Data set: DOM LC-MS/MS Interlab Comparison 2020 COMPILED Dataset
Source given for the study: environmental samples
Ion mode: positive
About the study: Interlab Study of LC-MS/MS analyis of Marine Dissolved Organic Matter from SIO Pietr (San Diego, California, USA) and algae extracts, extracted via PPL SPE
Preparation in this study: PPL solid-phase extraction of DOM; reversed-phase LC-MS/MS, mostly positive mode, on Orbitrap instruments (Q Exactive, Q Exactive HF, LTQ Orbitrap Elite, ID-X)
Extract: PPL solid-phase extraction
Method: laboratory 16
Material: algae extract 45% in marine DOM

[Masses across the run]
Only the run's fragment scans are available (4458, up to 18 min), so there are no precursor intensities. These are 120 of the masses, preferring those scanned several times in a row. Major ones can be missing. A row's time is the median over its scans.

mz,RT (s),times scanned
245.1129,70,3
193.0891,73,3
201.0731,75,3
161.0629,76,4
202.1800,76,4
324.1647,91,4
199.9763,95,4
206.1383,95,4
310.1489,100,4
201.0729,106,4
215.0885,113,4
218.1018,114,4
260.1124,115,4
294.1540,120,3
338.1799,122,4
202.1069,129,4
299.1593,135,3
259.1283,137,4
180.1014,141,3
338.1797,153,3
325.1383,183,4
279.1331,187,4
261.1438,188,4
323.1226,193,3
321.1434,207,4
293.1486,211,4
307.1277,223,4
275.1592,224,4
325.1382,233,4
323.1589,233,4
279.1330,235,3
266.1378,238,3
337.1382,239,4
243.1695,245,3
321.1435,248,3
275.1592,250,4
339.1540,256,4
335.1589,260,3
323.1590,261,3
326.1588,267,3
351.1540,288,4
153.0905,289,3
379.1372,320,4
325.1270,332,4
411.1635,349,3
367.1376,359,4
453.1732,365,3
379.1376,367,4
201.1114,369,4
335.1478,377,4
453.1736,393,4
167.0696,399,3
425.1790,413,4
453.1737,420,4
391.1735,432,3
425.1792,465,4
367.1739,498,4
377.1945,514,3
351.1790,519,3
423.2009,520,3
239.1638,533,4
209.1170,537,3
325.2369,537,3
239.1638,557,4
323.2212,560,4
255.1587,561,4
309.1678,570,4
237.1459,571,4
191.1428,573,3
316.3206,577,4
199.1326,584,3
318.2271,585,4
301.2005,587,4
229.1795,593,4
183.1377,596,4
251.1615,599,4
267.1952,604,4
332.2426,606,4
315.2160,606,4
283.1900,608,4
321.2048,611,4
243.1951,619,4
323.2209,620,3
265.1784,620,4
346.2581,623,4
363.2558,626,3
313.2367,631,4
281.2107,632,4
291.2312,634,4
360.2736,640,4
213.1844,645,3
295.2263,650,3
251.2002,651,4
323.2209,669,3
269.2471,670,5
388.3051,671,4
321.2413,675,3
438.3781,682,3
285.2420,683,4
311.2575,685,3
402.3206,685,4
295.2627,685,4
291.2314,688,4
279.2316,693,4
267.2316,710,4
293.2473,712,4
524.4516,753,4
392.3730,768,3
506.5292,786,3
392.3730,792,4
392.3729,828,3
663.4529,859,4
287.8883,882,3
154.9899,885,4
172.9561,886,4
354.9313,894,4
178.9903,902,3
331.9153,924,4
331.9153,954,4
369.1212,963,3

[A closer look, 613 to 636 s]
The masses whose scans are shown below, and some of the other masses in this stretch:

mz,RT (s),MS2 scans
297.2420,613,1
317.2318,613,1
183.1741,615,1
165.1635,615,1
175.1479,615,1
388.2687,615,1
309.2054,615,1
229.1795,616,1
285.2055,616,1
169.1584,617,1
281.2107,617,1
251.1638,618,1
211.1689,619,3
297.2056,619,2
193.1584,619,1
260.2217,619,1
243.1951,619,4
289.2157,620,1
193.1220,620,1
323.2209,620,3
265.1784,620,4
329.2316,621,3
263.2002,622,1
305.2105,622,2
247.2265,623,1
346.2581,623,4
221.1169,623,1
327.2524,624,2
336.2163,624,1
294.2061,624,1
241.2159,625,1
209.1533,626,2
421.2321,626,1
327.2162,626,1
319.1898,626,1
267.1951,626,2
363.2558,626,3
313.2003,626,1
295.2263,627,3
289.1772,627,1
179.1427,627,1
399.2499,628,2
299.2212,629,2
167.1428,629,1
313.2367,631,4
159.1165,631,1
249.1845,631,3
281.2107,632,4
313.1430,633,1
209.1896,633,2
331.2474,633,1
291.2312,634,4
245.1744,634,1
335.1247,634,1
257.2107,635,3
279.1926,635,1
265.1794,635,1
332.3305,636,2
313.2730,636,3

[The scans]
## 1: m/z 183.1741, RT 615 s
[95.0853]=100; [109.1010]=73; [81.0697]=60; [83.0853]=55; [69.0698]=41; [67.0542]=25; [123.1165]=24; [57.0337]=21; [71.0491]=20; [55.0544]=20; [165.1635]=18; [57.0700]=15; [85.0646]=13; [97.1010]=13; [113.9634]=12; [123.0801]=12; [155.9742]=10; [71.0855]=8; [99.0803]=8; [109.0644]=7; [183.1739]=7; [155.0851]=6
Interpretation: Ion formula C12H23O+; adduct and structure open. (p = 1.00).
Fragment ions:
  183.1739 C12H23O+ (precursor)
  165.1635 C12H21+ loss of H2O
  123.1165 C9H15+ loss of C3H8O
  109.1010 C8H13+ loss of C4H10O
  99.0803 C6H11O+ loss of C6H12
  97.1010 C7H13+ loss of C5H10O
  95.0853 C7H11+ loss of C5H12O
  85.0646 C5H9O+ loss of C7H14
  83.0853 C6H11+ loss of C6H12O
  81.0697 C6H9+ loss of C6H14O
  71.0855 C5H11+ loss of C7H12O
  71.0491 C4H7O+ loss of C8H16
  69.0698 C5H9+ loss of C7H14O
  67.0542 C5H7+ loss of C7H16O
  57.0700 C4H9+ loss of C8H14O
  57.0337 C3H5O+ loss of C9H18
  55.0544 C4H7+ loss of C8H16O

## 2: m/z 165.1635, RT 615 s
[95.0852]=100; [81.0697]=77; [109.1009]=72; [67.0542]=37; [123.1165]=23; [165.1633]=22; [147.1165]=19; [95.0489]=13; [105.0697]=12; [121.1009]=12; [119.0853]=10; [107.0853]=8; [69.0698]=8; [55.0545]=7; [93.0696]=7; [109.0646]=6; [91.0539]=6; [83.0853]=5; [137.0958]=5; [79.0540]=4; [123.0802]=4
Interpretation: Ion formula C12H21+; adduct and structure open. (p = 1.00).
Fragment ions:
  165.1633 C12H21+ (precursor)
  123.1165 C9H15+ loss of C3H6
  121.1009 C9H13+ loss of C3H8
  109.1009 C8H13+ loss of C4H8
  107.0853 C8H11+ loss of C4H10
  95.0852 C7H11+ loss of C5H10
  93.0696 C7H9+ loss of C5H12
  83.0853 C6H11+ loss of C6H10
  81.0697 C6H9+ loss of C6H12
  79.0540 C6H7+ loss of C6H14
  69.0698 C5H9+ loss of C7H12
  67.0542 C5H7+ loss of C7H14
  55.0545 C4H7+ loss of C8H14

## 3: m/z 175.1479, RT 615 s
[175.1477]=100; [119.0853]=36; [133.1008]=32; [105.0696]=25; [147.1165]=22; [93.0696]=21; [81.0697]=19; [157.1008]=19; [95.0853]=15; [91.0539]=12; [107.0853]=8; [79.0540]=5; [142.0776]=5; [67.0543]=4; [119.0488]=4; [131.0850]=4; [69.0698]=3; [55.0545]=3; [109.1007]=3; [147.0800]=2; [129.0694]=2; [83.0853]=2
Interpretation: Ion formula C13H19+; adduct and structure open. (p = 1.00).
Fragment ions:
  175.1477 C13H19+ (precursor)
  147.1165 C11H15+ loss of C2H4
  133.1008 C10H13+ loss of C3H6
  131.0850 C10H11+ loss of C3H8
  119.0853 C9H11+ loss of C4H8
  109.1007 C8H13+ loss of C5H6
  107.0853 C8H11+ loss of C5H8
  105.0696 C8H9+ loss of C5H10
  95.0853 C7H11+ loss of C6H8
  93.0696 C7H9+ loss of C6H10
  91.0539 C7H7+ loss of C6H12
  83.0853 C6H11+ loss of C7H8
  81.0697 C6H9+ loss of C7H10
  79.0540 C6H7+ loss of C7H12
  69.0698 C5H9+ loss of C8H10
  67.0543 C5H7+ loss of C8H12
  55.0545 C4H7+ loss of C9H12
Candidates for C13H20O [M+H-H2O]+, with the chance of each:
  2,5,5-trimethyl-1,3,6,7-tetrahydronaphthalen-2-ol, CC1(O)CC=C2C(=CCCC2(C)C)C1, p=0.12
  CC1=CC2=CC(O)CC(C)(C)C2CC1 (in silico), p=0.03
  none of these, p=0.85

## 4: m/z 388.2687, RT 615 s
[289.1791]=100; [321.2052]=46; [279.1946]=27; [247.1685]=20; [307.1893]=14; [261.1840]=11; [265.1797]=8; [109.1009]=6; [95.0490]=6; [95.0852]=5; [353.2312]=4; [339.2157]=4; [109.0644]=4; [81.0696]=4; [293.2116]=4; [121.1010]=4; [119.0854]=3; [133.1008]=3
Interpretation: Ion C20H38NO6+, likely [M+NH4]+ of C20H34O6; structure open. (p = 0.98).
Fragment ions:
  353.2312 C20H33O5+ loss of H2O + NH3
  339.2157 C19H31O5+
  321.2052 C19H29O4+
  307.1893 C18H27O4+
  289.1791 C18H25O3+
  279.1946 C17H27O3+
  261.1840 C17H25O2+
  109.1009 C8H13+
  95.0852 C7H11+
  95.0490 C6H7O+

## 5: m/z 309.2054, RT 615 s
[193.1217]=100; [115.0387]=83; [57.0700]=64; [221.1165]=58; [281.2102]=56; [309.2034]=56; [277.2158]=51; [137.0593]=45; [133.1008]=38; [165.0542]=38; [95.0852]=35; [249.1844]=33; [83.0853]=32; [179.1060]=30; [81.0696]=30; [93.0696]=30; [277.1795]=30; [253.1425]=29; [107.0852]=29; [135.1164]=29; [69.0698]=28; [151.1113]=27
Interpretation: Ion formula C18H29O4+; adduct and structure open. (p = 1.00).
Fragment ions:
  309.2034 C18H29O4+ (precursor)
  281.2102 C17H29O3+ loss of CO
  277.1795 C17H25O3+ loss of CH4O
  253.1425 C14H21O4+ loss of C4H8
  249.1844 C16H25O2+ loss of C2H4O2
  221.1165 C13H17O3+ loss of C5H12O
  193.1217 C12H17O2+ loss of C6H12O2
  179.1060 C11H15O2+ loss of C7H14O2
  165.0542 C9H9O3+ loss of C9H20O
  151.1113 C10H15O+ loss of C8H14O3
  137.0593 C8H9O2+ loss of C10H20O2
  135.1164 C10H15+ loss of C8H14O4
  133.1008 C10H13+ loss of C8H16O4
  115.0387 C5H7O3+ loss of C13H22O
  107.0852 C8H11+
  95.0852 C7H11+
  93.0696 C7H9+
  83.0853 C6H11+
  81.0696 C6H9+
  69.0698 C5H9+
  57.0700 C4H9+

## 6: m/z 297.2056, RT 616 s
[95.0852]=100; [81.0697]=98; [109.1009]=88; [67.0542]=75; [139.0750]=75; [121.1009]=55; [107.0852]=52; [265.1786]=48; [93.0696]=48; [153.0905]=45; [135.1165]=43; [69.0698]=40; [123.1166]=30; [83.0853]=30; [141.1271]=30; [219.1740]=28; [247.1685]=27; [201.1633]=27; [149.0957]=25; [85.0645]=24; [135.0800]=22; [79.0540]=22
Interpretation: Ion formula C17H29O4+; adduct and structure open. (p = 0.96).
Fragment ions:
  265.1786 C16H25O3+ loss of CH4O
  247.1685 C16H23O2+
  219.1740 C15H23O+ loss of C2H6O3
  201.1633 C15H21+
  153.0905 C9H13O2+ loss of C8H16O2
  149.0957 C10H13O+ loss of C7H16O3
  141.1271 C9H17O+ loss of C8H12O3
  139.0750 C8H11O2+ loss of C9H18O2
  135.1165 C10H15+ loss of C7H14O4
  135.0800 C9H11O+ loss of C8H18O3
  123.1166 C9H15+ loss of C8H14O4
  121.1009 C9H13+ loss of C8H16O4
  109.1009 C8H13+ loss of C9H16O4
  107.0852 C8H11+ loss of C9H18O4
  95.0852 C7H11+
  93.0696 C7H9+
  85.0645 C5H9O+
  83.0853 C6H11+
  81.0697 C6H9+
  79.0540 C6H7+
  69.0698 C5H9+
  67.0542 C5H7+

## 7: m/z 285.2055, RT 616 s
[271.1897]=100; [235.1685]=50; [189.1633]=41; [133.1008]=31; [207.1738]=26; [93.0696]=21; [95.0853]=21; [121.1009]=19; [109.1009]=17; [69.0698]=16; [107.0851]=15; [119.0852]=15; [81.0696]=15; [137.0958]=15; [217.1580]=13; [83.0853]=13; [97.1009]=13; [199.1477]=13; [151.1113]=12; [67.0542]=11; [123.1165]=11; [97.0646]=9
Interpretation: Ion C16H29O4+, likely [M+H]+ of C16H28O4; structure open. (p = 0.90).
Fragment ions:
  271.1897 C15H27O4+ loss of CH2
  235.1685 C15H23O2+
  217.1580 C15H21O+
  207.1738 C14H23O+ loss of C2H6O3
  199.1477 C15H19+
  189.1633 C14H21+
  151.1113 C10H15O+ loss of C6H14O3
  137.0958 C9H13O+ loss of C7H16O3
  133.1008 C10H13+
  123.1165 C9H15+ loss of C7H14O4
  121.1009 C9H13+ loss of C7H16O4
  119.0852 C9H11+
  109.1009 C8H13+ loss of C8H16O4
  107.0851 C8H11+ loss of C8H18O4
  97.1009 C7H13+ loss of C9H16O4
  97.0646 C6H9O+ loss of C10H20O3
  95.0853 C7H11+ loss of C9H18O4
  93.0696 C7H9+ loss of C9H20O4
  83.0853 C6H11+
  81.0696 C6H9+
  69.0698 C5H9+
  67.0542 C5H7+

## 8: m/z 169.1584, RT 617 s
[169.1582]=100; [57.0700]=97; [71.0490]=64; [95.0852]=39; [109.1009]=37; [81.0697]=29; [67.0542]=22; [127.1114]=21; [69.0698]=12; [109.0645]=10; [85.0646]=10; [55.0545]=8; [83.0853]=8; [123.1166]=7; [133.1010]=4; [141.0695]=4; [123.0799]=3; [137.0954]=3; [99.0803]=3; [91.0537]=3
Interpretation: Ion formula C11H21O+; adduct and structure open. Possibly formed in the source. (p = 1.00).
Fragment ions:
  169.1582 C11H21O+ (precursor)
  127.1114 C8H15O+ loss of C3H6
  123.1166 C9H15+ loss of C2H6O
  109.1009 C8H13+ loss of C3H8O
  95.0852 C7H11+ loss of C4H10O
  85.0646 C5H9O+ loss of C6H12
  83.0853 C6H11+ loss of C5H10O
  81.0697 C6H9+ loss of C5H12O
  71.0490 C4H7O+ loss of C7H14
  69.0698 C5H9+ loss of C6H12O
  67.0542 C5H7+ loss of C6H14O
  57.0700 C4H9+ loss of C7H12O
  55.0545 C4H7+ loss of C7H14O

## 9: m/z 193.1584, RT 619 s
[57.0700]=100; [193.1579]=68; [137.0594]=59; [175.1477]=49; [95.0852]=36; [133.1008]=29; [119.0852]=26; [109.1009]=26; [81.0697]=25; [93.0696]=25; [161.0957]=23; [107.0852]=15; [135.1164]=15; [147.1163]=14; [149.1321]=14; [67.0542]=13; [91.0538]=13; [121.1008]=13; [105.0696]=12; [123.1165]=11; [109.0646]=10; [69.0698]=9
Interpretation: Ion formula C13H21O+; adduct and structure open. (p = 1.00).
Fragment ions:
  193.1579 C13H21O+ (precursor)
  175.1477 C13H19+ loss of H2O
  149.1321 C11H17+ loss of C2H4O
  147.1163 C11H15+ loss of C2H6O
  135.1164 C10H15+ loss of C3H6O
  133.1008 C10H13+ loss of C3H8O
  123.1165 C9H15+ loss of C4H6O
  121.1008 C9H13+ loss of C4H8O
  119.0852 C9H11+ loss of C4H10O
  109.1009 C8H13+ loss of C5H8O
  109.0646 C7H9O+ loss of C6H12
  107.0852 C8H11+ loss of C5H10O
  105.0696 C8H9+ loss of C5H12O
  95.0852 C7H11+ loss of C6H10O
  93.0696 C7H9+ loss of C6H12O
  91.0538 C7H7+ loss of C6H14O
  81.0697 C6H9+ loss of C7H12O
  69.0698 C5H9+ loss of C8H12O
  67.0542 C5H7+ loss of C8H14O
  57.0700 C4H9+ loss of C9H12O

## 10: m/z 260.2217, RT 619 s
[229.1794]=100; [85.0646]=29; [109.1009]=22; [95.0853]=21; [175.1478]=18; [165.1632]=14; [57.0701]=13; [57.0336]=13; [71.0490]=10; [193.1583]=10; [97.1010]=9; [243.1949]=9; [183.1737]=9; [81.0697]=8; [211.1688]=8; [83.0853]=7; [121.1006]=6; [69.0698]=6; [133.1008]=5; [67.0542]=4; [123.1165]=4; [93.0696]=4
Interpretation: Ion formula C14H30NO3+; adduct and structure open. (p = 1.00). Class: Fatty Acyls.
Fragment ions:
  243.1949 C14H27O3+ loss of NH3
  229.1794 C13H25O3+ loss of CH5N
  211.1688 C13H23O2+
  193.1583 C13H21O+
  183.1737 C12H23O+ loss of C2H7NO2
  175.1478 C13H19+
  165.1632 C12H21+
  133.1008 C10H13+
  123.1165 C9H15+
  121.1006 C9H13+
  109.1009 C8H13+
  97.1010 C7H13+ loss of C7H17NO3
  95.0853 C7H11+
  93.0696 C7H9+
  85.0646 C5H9O+ loss of C9H21NO2
  83.0853 C6H11+ loss of C8H19NO3
  81.0697 C6H9+
  71.0490 C4H7O+ loss of C10H23NO2
  69.0698 C5H9+ loss of C9H21NO3
  67.0542 C5H7+
  57.0701 C4H9+
  57.0336 C3H5O+

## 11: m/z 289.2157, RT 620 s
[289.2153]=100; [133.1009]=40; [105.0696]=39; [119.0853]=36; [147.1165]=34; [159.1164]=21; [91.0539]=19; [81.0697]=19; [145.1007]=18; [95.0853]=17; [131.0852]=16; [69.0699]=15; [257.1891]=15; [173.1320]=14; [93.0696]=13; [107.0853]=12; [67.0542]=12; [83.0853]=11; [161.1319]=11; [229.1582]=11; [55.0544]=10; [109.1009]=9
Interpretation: Ion formula C19H29O2+; adduct and structure open. (p = 1.00).
Fragment ions:
  289.2153 C19H29O2+ (precursor)
  257.1891 C18H25O+ loss of CH4O
  229.1582 C16H21O+ loss of C3H8O
  173.1320 C13H17+ loss of C6H12O2
  161.1319 C12H17+ loss of C7H12O2
  159.1164 C12H15+ loss of C7H14O2
  147.1165 C11H15+ loss of C8H14O2
  145.1007 C11H13+ loss of C8H16O2
  133.1009 C10H13+ loss of C9H16O2
  131.0852 C10H11+ loss of C9H18O2
  119.0853 C9H11+ loss of C10H18O2
  109.1009 C8H13+ loss of C11H16O2
  107.0853 C8H11+ loss of C11H18O2
  105.0696 C8H9+ loss of C11H20O2
  95.0853 C7H11+ loss of C12H18O2
  93.0696 C7H9+ loss of C12H20O2
  91.0539 C7H7+ loss of C12H22O2
  83.0853 C6H11+
  81.0697 C6H9+
  69.0699 C5H9+
  67.0542 C5H7+
  55.0544 C4H7+

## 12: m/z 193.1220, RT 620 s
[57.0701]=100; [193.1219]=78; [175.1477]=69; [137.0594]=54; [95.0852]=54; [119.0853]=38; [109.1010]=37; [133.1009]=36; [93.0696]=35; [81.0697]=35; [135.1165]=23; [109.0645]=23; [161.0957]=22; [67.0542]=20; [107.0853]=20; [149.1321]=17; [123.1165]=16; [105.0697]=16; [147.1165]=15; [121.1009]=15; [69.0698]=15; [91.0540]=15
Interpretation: Ion formula C12H17O2+; adduct and structure open. (p = 1.00).
Fragment ions:
  193.1219 C12H17O2+ (precursor)
  161.0957 C11H13O+ loss of CH4O
  149.1321 C11H17+ loss of CO2
  147.1165 C11H15+ loss of CH2O2
  137.0594 C8H9O2+ loss of C4H8
  135.1165 C10H15+ loss of C2H2O2
  133.1009 C10H13+ loss of C2H4O2
  123.1165 C9H15+ loss of C3H2O2
  121.1009 C9H13+ loss of C3H4O2
  119.0853 C9H11+ loss of C3H6O2
  109.1010 C8H13+ loss of C4H4O2
  109.0645 C7H9O+ loss of C5H8O
  107.0853 C8H11+ loss of C4H6O2
  105.0697 C8H9+ loss of C4H8O2
  95.0852 C7H11+ loss of C5H6O2
  93.0696 C7H9+ loss of C5H8O2
  91.0540 C7H7+ loss of C5H10O2
  81.0697 C6H9+ loss of C6H8O2
  69.0698 C5H9+ loss of C7H8O2
  67.0542 C5H7+ loss of C7H10O2
  57.0701 C4H9+ loss of C8H8O2

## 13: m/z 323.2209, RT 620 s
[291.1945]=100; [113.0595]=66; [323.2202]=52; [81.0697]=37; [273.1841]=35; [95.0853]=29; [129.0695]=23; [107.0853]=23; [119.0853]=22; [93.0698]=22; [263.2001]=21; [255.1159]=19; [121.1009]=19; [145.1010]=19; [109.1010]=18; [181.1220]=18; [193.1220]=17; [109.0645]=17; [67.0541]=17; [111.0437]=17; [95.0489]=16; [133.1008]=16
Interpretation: Ion formula C19H31O4+; adduct and structure open. (p = 1.00).
Fragment ions:
  323.2202 C19H31O4+ (precursor)
  291.1945 C18H27O3+ loss of CH4O
  273.1841 C18H25O2+
  263.2001 C17H27O2+ loss of C2H4O2
  193.1220 C12H17O2+ loss of C7H14O2
  181.1220 C11H17O2+ loss of C8H14O2
  145.1010 C11H13+ loss of C8H18O4
  133.1008 C10H13+ loss of C9H18O4
  129.0695 C10H9+
  121.1009 C9H13+
  119.0853 C9H11+
  113.0595 C6H9O2+
  111.0437 C6H7O2+
  109.1010 C8H13+
  109.0645 C7H9O+
  107.0853 C8H11+
  95.0853 C7H11+
  95.0489 C6H7O+
  93.0698 C7H9+
  81.0697 C6H9+
  67.0541 C5H7+

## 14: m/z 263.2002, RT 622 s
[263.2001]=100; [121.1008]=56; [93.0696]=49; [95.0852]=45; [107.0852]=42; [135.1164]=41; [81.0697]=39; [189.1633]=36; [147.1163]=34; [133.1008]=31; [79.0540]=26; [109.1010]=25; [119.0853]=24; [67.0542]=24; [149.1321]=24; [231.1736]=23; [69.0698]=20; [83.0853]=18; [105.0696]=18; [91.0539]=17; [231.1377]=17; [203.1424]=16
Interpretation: Ion formula C17H27O2+; adduct and structure open. (p = 1.00).
Fragment ions:
  263.2001 C17H27O2+ (precursor)
  231.1736 C16H23O+ loss of CH4O
  203.1424 C14H19O+ loss of C3H8O
  189.1633 C14H21+ loss of C3H6O2
  149.1321 C11H17+ loss of C6H10O2
  147.1163 C11H15+ loss of C6H12O2
  135.1164 C10H15+ loss of C7H12O2
  133.1008 C10H13+ loss of C7H14O2
  121.1008 C9H13+ loss of C8H14O2
  119.0853 C9H11+ loss of C8H16O2
  109.1010 C8H13+ loss of C9H14O2
  107.0852 C8H11+ loss of C9H16O2
  105.0696 C8H9+ loss of C9H18O2
  95.0852 C7H11+ loss of C10H16O2
  93.0696 C7H9+ loss of C10H18O2
  91.0539 C7H7+ loss of C10H20O2
  83.0853 C6H11+ loss of C11H16O2
  81.0697 C6H9+ loss of C11H18O2
  79.0540 C6H7+ loss of C11H20O2
  69.0698 C5H9+ loss of C12H18O2
  67.0542 C5H7+ loss of C12H20O2

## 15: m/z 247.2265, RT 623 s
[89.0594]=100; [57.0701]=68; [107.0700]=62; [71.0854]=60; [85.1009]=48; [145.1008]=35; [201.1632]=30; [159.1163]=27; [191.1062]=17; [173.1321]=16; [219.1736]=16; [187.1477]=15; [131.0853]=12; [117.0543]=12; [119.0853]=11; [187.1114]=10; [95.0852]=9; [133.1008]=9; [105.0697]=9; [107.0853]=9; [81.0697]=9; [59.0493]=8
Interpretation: Ion C14H31O3+, likely [M+H]+ of C14H30O3; structure open. (p = 0.97). Class: Organooxygen compounds.
Fragment ions:
  107.0853 C8H11+
  107.0700 C4H11O3+ loss of C10H20
  95.0852 C7H11+
  85.1009 C6H13+ loss of C8H18O3
  81.0697 C6H9+
  71.0854 C5H11+ loss of C9H20O3
  59.0493 C3H7O+ loss of C11H24O2
  57.0701 C4H9+ loss of C10H22O3
Candidates for C14H30O3 [M+H]+, with the chance of each:
  2-(2-decoxyethoxy)ethanol, CCCCCCCCCCOCCOCCO, p=0.41
  none of these, p=0.59

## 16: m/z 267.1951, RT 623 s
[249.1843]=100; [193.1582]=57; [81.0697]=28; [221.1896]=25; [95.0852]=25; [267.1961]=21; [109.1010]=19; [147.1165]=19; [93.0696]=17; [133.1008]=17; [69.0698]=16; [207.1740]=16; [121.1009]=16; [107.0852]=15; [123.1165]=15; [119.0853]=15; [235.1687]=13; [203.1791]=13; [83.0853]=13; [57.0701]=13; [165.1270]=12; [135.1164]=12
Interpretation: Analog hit: b-Caryophyllene oxide | C=C1CCC2OC2(C)CCC2C1CC2(C)C | [M+H]+ | delta +46.0055 | +CH2O2. (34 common, 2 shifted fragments) That gives C16H26O3 ([M+H]+). The formula is firmer than the structure.
Fragment ions:
  267.1961 C16H27O3+ (precursor)
  249.1843 C16H25O2+ loss of H2O
  221.1896 C15H25O+ loss of CH2O2
  203.1791 C15H23+ loss of CH2O2 + H2O
  165.1270 C11H17O+ loss of C5H10O2
  147.1165 C11H15+ loss of C5H12O3
  135.1164 C10H15+ loss of C6H12O3
  133.1008 C10H13+ loss of C6H14O3
  123.1165 C9H15+ loss of C7H12O3
  121.1009 C9H13+ loss of C7H14O3
  119.0853 C9H11+ loss of C7H16O3
  109.1010 C8H13+ loss of C8H14O3
  107.0852 C8H11+ loss of C8H16O3
  95.0852 C7H11+ loss of C9H16O3
  93.0696 C7H9+ loss of C9H18O3
  83.0853 C6H11+ loss of C10H16O3
  81.0697 C6H9+ loss of C10H18O3
  69.0698 C5H9+ loss of C11H18O3
  57.0701 C4H9+

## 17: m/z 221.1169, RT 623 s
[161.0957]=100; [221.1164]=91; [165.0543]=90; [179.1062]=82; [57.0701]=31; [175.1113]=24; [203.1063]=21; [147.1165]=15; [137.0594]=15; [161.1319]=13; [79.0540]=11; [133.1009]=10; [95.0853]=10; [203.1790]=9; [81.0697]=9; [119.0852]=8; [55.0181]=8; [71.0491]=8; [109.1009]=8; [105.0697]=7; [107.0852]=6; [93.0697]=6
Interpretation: Ion formula C13H17O3+; adduct and structure open. (p = 1.00).
Fragment ions:
  221.1164 C13H17O3+ (precursor)
  203.1063 C13H15O2+ loss of H2O
  179.1062 C11H15O2+ loss of C2H2O
  175.1113 C12H15O+ loss of CH2O2
  165.0543 C9H9O3+ loss of C4H8
  161.0957 C11H13O+ loss of C2H4O2
  147.1165 C11H15+ loss of C2H2O3
  137.0594 C8H9O2+ loss of C5H8O
  133.1009 C10H13+ loss of C3H4O3
  119.0852 C9H11+ loss of C4H6O3
  109.1009 C8H13+ loss of C5H4O3
  107.0852 C8H11+ loss of C5H6O3
  105.0697 C8H9+ loss of C5H8O3
  95.0853 C7H11+ loss of C6H6O3
  93.0697 C7H9+ loss of C6H8O3
  81.0697 C6H9+ loss of C7H8O3
  79.0540 C6H7+ loss of C7H10O3
  71.0491 C4H7O+ loss of C9H10O2
  57.0701 C4H9+ loss of C9H8O3
  55.0181 C3H3O+ loss of C10H14O2

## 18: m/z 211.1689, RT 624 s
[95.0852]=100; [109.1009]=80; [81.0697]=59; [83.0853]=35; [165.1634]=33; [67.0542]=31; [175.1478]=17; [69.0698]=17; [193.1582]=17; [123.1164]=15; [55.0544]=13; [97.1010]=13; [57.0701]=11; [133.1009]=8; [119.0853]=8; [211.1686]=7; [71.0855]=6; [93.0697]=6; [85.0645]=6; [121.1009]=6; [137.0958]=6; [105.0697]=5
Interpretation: Ion formula C13H23O2+; adduct and structure open. (p = 1.00).
Fragment ions:
  211.1686 C13H23O2+ (precursor)
  193.1582 C13H21O+ loss of H2O
  175.1478 C13H19+ loss of 2 H2O
  165.1634 C12H21+ loss of CH2O2
  137.0958 C9H13O+ loss of C4H10O
  133.1009 C10H13+
  123.1164 C9H15+ loss of C4H8O2
  121.1009 C9H13+ loss of C4H10O2
  109.1009 C8H13+ loss of C5H10O2
  105.0697 C8H9+
  97.1010 C7H13+ loss of C6H10O2
  95.0852 C7H11+ loss of C6H12O2
  93.0697 C7H9+ loss of C6H14O2
  85.0645 C5H9O+ loss of C8H14O
  83.0853 C6H11+ loss of C7H12O2
  81.0697 C6H9+ loss of C7H14O2
  71.0855 C5H11+ loss of C8H12O2
  69.0698 C5H9+ loss of C8H14O2
  67.0542 C5H7+ loss of C8H16O2
  57.0701 C4H9+ loss of C9H14O2
  55.0544 C4H7+ loss of C9H16O2

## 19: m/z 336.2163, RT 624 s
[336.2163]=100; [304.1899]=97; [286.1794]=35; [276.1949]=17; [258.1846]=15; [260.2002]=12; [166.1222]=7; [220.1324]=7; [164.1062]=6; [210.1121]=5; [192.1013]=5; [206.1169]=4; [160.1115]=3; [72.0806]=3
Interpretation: Ion formula C19H30NO4+; adduct and structure open. (p = 1.00).
Fragment ions:
  336.2163 C19H30NO4+ (precursor)
  304.1899 C18H26NO3+ loss of CH4O
  286.1794 C18H24NO2+
  276.1949 C17H26NO2+ loss of C2H4O2
  260.2002 C17H26NO+ loss of C2H4O3
  258.1846 C17H24NO+ loss of C2H6O3
  220.1324 C13H18NO2+ loss of C6H12O2
  210.1121 C11H16NO3+ loss of C8H14O
  206.1169 C12H16NO2+ loss of C7H14O2
  192.1013 C11H14NO2+ loss of C8H16O2
  166.1222 C10H16NO+ loss of C9H14O3
  164.1062 C10H14NO+ loss of C9H16O3

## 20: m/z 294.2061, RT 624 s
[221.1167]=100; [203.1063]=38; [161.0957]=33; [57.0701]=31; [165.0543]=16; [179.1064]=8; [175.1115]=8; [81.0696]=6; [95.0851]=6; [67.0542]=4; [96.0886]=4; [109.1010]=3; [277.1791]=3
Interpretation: Ion formula C17H28NO3+; adduct and structure open. (p = 1.00).
Fragment ions:
  221.1167 C13H17O3+ loss of C4H11N
  179.1064 C11H15O2+ loss of C6H13NO
  175.1115 C12H15O+ loss of C5H13NO2
  165.0543 C9H9O3+ loss of C8H19N
  161.0957 C11H13O+ loss of C6H15NO2
  95.0851 C7H11+ loss of C10H17NO3
  81.0696 C6H9+
  67.0542 C5H7+
  57.0701 C4H9+

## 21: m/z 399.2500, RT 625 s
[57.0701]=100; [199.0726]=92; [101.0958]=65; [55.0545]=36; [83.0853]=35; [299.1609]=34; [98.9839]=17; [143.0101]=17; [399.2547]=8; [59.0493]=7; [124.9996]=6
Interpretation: [M+H]+ of C18H39O7P: Tri(butoxyethyl)phosphate, CCCCOCCOP(=O)(OCCOCCCC)OCCOCCCC. (p = 0.97). Class: Organic phosphoric acids and derivatives.
Fragment ions:
  299.1609 C12H28O6P+ loss of C6H12O
  199.0726 C6H16O5P+
  143.0101 C2H8O5P+
  124.9996 C2H6O4P+
  101.0958 C6H13O+
  98.9839 H4O4P+
  83.0853 C6H11+
  59.0493 C3H7O+
  57.0701 C4H9+
  55.0545 C4H7+
Candidates for C18H39O7P [M+H]+, with the chance of each:
  Tri(butoxyethyl)phosphate, CCCCOCCOP(=O)(OCCOCCCC)OCCOCCCC, p=0.97
  none of these, p=0.03

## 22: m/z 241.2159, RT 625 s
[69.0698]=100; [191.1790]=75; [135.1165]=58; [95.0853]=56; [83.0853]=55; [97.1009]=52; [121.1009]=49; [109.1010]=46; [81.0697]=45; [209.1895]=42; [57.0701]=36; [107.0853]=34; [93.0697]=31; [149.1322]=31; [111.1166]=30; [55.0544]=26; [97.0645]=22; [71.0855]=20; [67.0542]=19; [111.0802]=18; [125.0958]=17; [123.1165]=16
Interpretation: Ion C15H29O2+, likely [M+H]+ of C15H28O2; structure open. (p = 0.77). Class: Fatty Acyls.
Fragment ions:
  209.1895 C14H25O+ loss of CH4O
  191.1790 C14H23+
  125.0958 C8H13O+ loss of C7H16O
  123.1165 C9H15+ loss of C6H14O2
  121.1009 C9H13+
  111.1166 C8H15+ loss of C7H14O2
  111.0802 C7H11O+ loss of C8H18O
  109.1010 C8H13+ loss of C7H16O2
  107.0853 C8H11+
  97.1009 C7H13+ loss of C8H16O2
  97.0645 C6H9O+ loss of C9H20O
  95.0853 C7H11+ loss of C8H18O2
  93.0697 C7H9+
  83.0853 C6H11+ loss of C9H18O2
  81.0697 C6H9+ loss of C9H20O2
  71.0855 C5H11+ loss of C10H18O2
  69.0698 C5H9+ loss of C10H20O2
  67.0542 C5H7+ loss of C10H22O2
  57.0701 C4H9+ loss of C11H20O2
  55.0544 C4H7+ loss of C11H22O2

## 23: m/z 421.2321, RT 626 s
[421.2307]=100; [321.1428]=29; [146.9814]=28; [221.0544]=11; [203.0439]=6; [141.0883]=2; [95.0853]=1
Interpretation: Elutes with scan 21, and together they fit one molecule, C18H39O7P, as [M+H]+ there and [M+Na]+ here. So this ion is probably C18H39NaO7P+.
Fragment ions:
  421.2307 C18H39NaO7P+ (precursor)
  321.1428 C12H27NaO6P+ loss of C6H12O
  221.0544 C6H15NaO5P+
  203.0439 C6H13NaO4P+
  146.9814 C2H5NaO4P+
  141.0883 C6H14NaO2+
Candidates for C18H39O7P [M+Na]+, with the chance of each:
  Tri(butoxyethyl)phosphate, CCCCOCCOP(=O)(OCCOCCCC)OCCOCCCC, p=0.17
  none of these, p=0.83

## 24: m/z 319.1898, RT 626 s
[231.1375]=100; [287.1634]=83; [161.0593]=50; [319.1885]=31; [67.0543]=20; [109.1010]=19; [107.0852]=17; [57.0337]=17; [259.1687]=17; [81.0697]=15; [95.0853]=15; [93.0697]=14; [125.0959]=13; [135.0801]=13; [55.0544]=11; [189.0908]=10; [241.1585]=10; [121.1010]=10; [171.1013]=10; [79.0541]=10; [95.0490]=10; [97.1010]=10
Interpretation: Ion formula C19H27O4+; adduct and structure open. (p = 1.00).
Fragment ions:
  319.1885 C19H27O4+ (precursor)
  287.1634 C18H23O3+ loss of CH4O
  259.1687 C17H23O2+ loss of C2H4O2
  241.1585 C17H21O+ loss of C2H6O3
  231.1375 C15H19O2+ loss of C4H8O2
  189.0908 C12H13O2+ loss of C7H14O2
  171.1013 C9H15O3+ loss of C10H12O
  161.0593 C10H9O2+ loss of C9H18O2
  135.0801 C9H11O+ loss of C10H16O3
  125.0959 C8H13O+ loss of C11H14O3
  121.1010 C9H13+ loss of C10H14O4
  109.1010 C8H13+
  107.0852 C8H11+
  97.1010 C7H13+
  95.0853 C7H11+
  95.0490 C6H7O+
  93.0697 C7H9+
  81.0697 C6H9+
  79.0541 C6H7+
  67.0543 C5H7+
  57.0337 C3H5O+
  55.0544 C4H7+

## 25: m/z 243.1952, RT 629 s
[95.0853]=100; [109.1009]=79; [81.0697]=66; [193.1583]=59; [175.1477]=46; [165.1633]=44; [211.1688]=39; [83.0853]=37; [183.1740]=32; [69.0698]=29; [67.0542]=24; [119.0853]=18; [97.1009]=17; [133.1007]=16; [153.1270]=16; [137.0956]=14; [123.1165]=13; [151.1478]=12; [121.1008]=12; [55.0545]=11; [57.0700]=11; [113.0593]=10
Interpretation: Ion formula C14H27O3+; adduct and structure open. (p = 1.00).
Fragment ions:
  211.1688 C13H23O2+ loss of CH4O
  193.1583 C13H21O+
  183.1740 C12H23O+ loss of C2H4O2
  175.1477 C13H19+
  165.1633 C12H21+ loss of C2H6O3
  153.1270 C10H17O+ loss of C4H10O2
  151.1478 C11H19+ loss of C3H8O3
  133.1007 C10H13+
  123.1165 C9H15+ loss of C5H12O3
  121.1008 C9H13+
  119.0853 C9H11+
  113.0593 C6H9O2+ loss of C8H18O
  109.1009 C8H13+ loss of C6H14O3
  97.1009 C7H13+ loss of C7H14O3
  95.0853 C7H11+ loss of C7H16O3
  83.0853 C6H11+ loss of C8H16O3
  81.0697 C6H9+ loss of C8H18O3
  69.0698 C5H9+ loss of C9H18O3
  67.0542 C5H7+ loss of C9H20O3
  57.0700 C4H9+ loss of C10H18O3
  55.0545 C4H7+ loss of C10H20O3

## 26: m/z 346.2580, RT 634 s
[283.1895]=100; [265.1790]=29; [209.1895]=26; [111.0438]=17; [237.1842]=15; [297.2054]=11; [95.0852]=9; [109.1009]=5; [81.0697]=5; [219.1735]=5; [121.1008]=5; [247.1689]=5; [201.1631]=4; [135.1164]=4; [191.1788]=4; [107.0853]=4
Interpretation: Ion C18H36NO5+, likely [M+NH4]+ of C18H32O5; structure open. (p = 0.99).
Fragment ions:
  297.2054 C17H29O4+
  283.1895 C16H27O4+
  265.1790 C16H25O3+
  247.1689 C16H23O2+
  237.1842 C15H25O2+
  219.1735 C15H23O+
  209.1895 C14H25O+ loss of C4H11NO4
  201.1631 C15H21+
  121.1008 C9H13+
  111.0438 C6H7O2+
  109.1009 C8H13+
  95.0852 C7H11+
  81.0697 C6H9+

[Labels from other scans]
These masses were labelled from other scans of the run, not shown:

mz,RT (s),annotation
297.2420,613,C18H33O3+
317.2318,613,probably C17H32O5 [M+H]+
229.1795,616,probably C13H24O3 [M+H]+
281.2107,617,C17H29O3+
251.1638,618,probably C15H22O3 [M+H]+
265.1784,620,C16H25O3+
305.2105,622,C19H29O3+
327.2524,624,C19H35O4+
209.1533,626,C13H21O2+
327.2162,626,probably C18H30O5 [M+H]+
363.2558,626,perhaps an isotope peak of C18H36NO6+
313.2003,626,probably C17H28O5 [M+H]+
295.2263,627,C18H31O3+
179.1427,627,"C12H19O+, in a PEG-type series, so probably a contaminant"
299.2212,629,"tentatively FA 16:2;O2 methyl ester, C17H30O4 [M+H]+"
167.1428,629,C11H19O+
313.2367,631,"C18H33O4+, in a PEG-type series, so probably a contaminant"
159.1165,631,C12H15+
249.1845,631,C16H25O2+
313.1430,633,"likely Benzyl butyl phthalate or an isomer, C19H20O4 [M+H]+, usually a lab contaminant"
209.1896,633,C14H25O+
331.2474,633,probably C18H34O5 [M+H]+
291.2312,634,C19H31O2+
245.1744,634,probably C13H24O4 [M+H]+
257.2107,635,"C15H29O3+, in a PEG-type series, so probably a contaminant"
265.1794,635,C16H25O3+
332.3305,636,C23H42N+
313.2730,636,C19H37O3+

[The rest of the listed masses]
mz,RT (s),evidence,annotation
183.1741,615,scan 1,C12H23O+
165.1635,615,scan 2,C12H21+
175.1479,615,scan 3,C13H19+
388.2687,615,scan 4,probably C20H34O6 [M+NH4]+
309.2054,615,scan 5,C18H29O4+
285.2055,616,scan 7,probably C16H28O4 [M+H]+
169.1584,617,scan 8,"C11H21O+, in a PEG-type series, so probably a contaminant"
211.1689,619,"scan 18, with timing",probably [M+H-H2O]+ of the molecule that gives 229.1795 (C13H24O3)
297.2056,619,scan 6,C17H29O4+
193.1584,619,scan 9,C13H21O+
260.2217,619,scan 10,C14H30NO3+
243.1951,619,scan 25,C14H27O3+
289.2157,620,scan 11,C19H29O2+
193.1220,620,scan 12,"C12H17O2+, in a PEG-type series, so probably a contaminant"
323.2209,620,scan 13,C19H31O4+
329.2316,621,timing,probably [M+H]+ of the molecule that gives 346.2581 (C18H32O5)
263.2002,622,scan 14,C17H27O2+
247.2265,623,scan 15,probably C14H30O3 [M+H]+
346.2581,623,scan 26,probably C18H32O5 [M+NH4]+
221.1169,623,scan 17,C13H17O3+
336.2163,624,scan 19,C19H30NO4+
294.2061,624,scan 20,C17H28NO3+
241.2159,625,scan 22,probably C15H28O2 [M+H]+
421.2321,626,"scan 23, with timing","probably [M+Na]+ of the molecule that gives 399.2499 (Tri(butoxyethyl)phosphate), usually a lab contaminant"
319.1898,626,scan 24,C19H27O4+
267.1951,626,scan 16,"probably C16H26O3 [M+H]+, in a PEG-type series, so probably a contaminant"
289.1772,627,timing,"probably [M+Na]+ of the molecule that gives 267.1951 (C16H26O3), in a PEG-type series, so probably a contaminant"
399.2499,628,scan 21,"Tri(butoxyethyl)phosphate, C18H39O7P [M+H]+, usually a lab contaminant"
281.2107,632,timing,probably [M+H-H2O]+ of the molecule that gives 299.2212 (tentatively FA 16:2;O2 methyl ester)
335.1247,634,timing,"probably [M+Na]+ of the molecule that gives 313.1430 (likely Benzyl butyl phthalate or an isomer), usually a lab contaminant"
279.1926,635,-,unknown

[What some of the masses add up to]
- At 616 s, 2 masses probably come from one molecule, C13H24O3: 229.1795 [M+H]+ and 211.1689 [M+H-H2O]+.
- At 623 s, 2 masses probably come from one molecule, C18H32O5: 346.2581 [M+NH4]+ and 329.2316 [M+H]+.
- At 626 s, 2 masses probably come from one molecule, C16H26O3, in a PEG-type series, so probably a contaminant: 267.1951 [M+H]+ and 289.1772 [M+Na]+.
- At 628 s, 2 masses probably come from one molecule, Tri(butoxyethyl)phosphate (C18H39O7P), usually a lab contaminant: 399.2499 [M+H]+ and 421.2321 [M+Na]+.
- At 629 s, 2 masses probably come from one molecule, tentatively FA 16:2;O2 methyl ester (C17H30O4): 299.2212 [M+H]+ and 281.2107 [M+H-H2O]+.
- At 633 s, 2 masses probably come from one molecule, likely Benzyl butyl phthalate or an isomer (C19H20O4), usually a lab contaminant: 313.1430 [M+H]+ and 335.1247 [M+Na]+.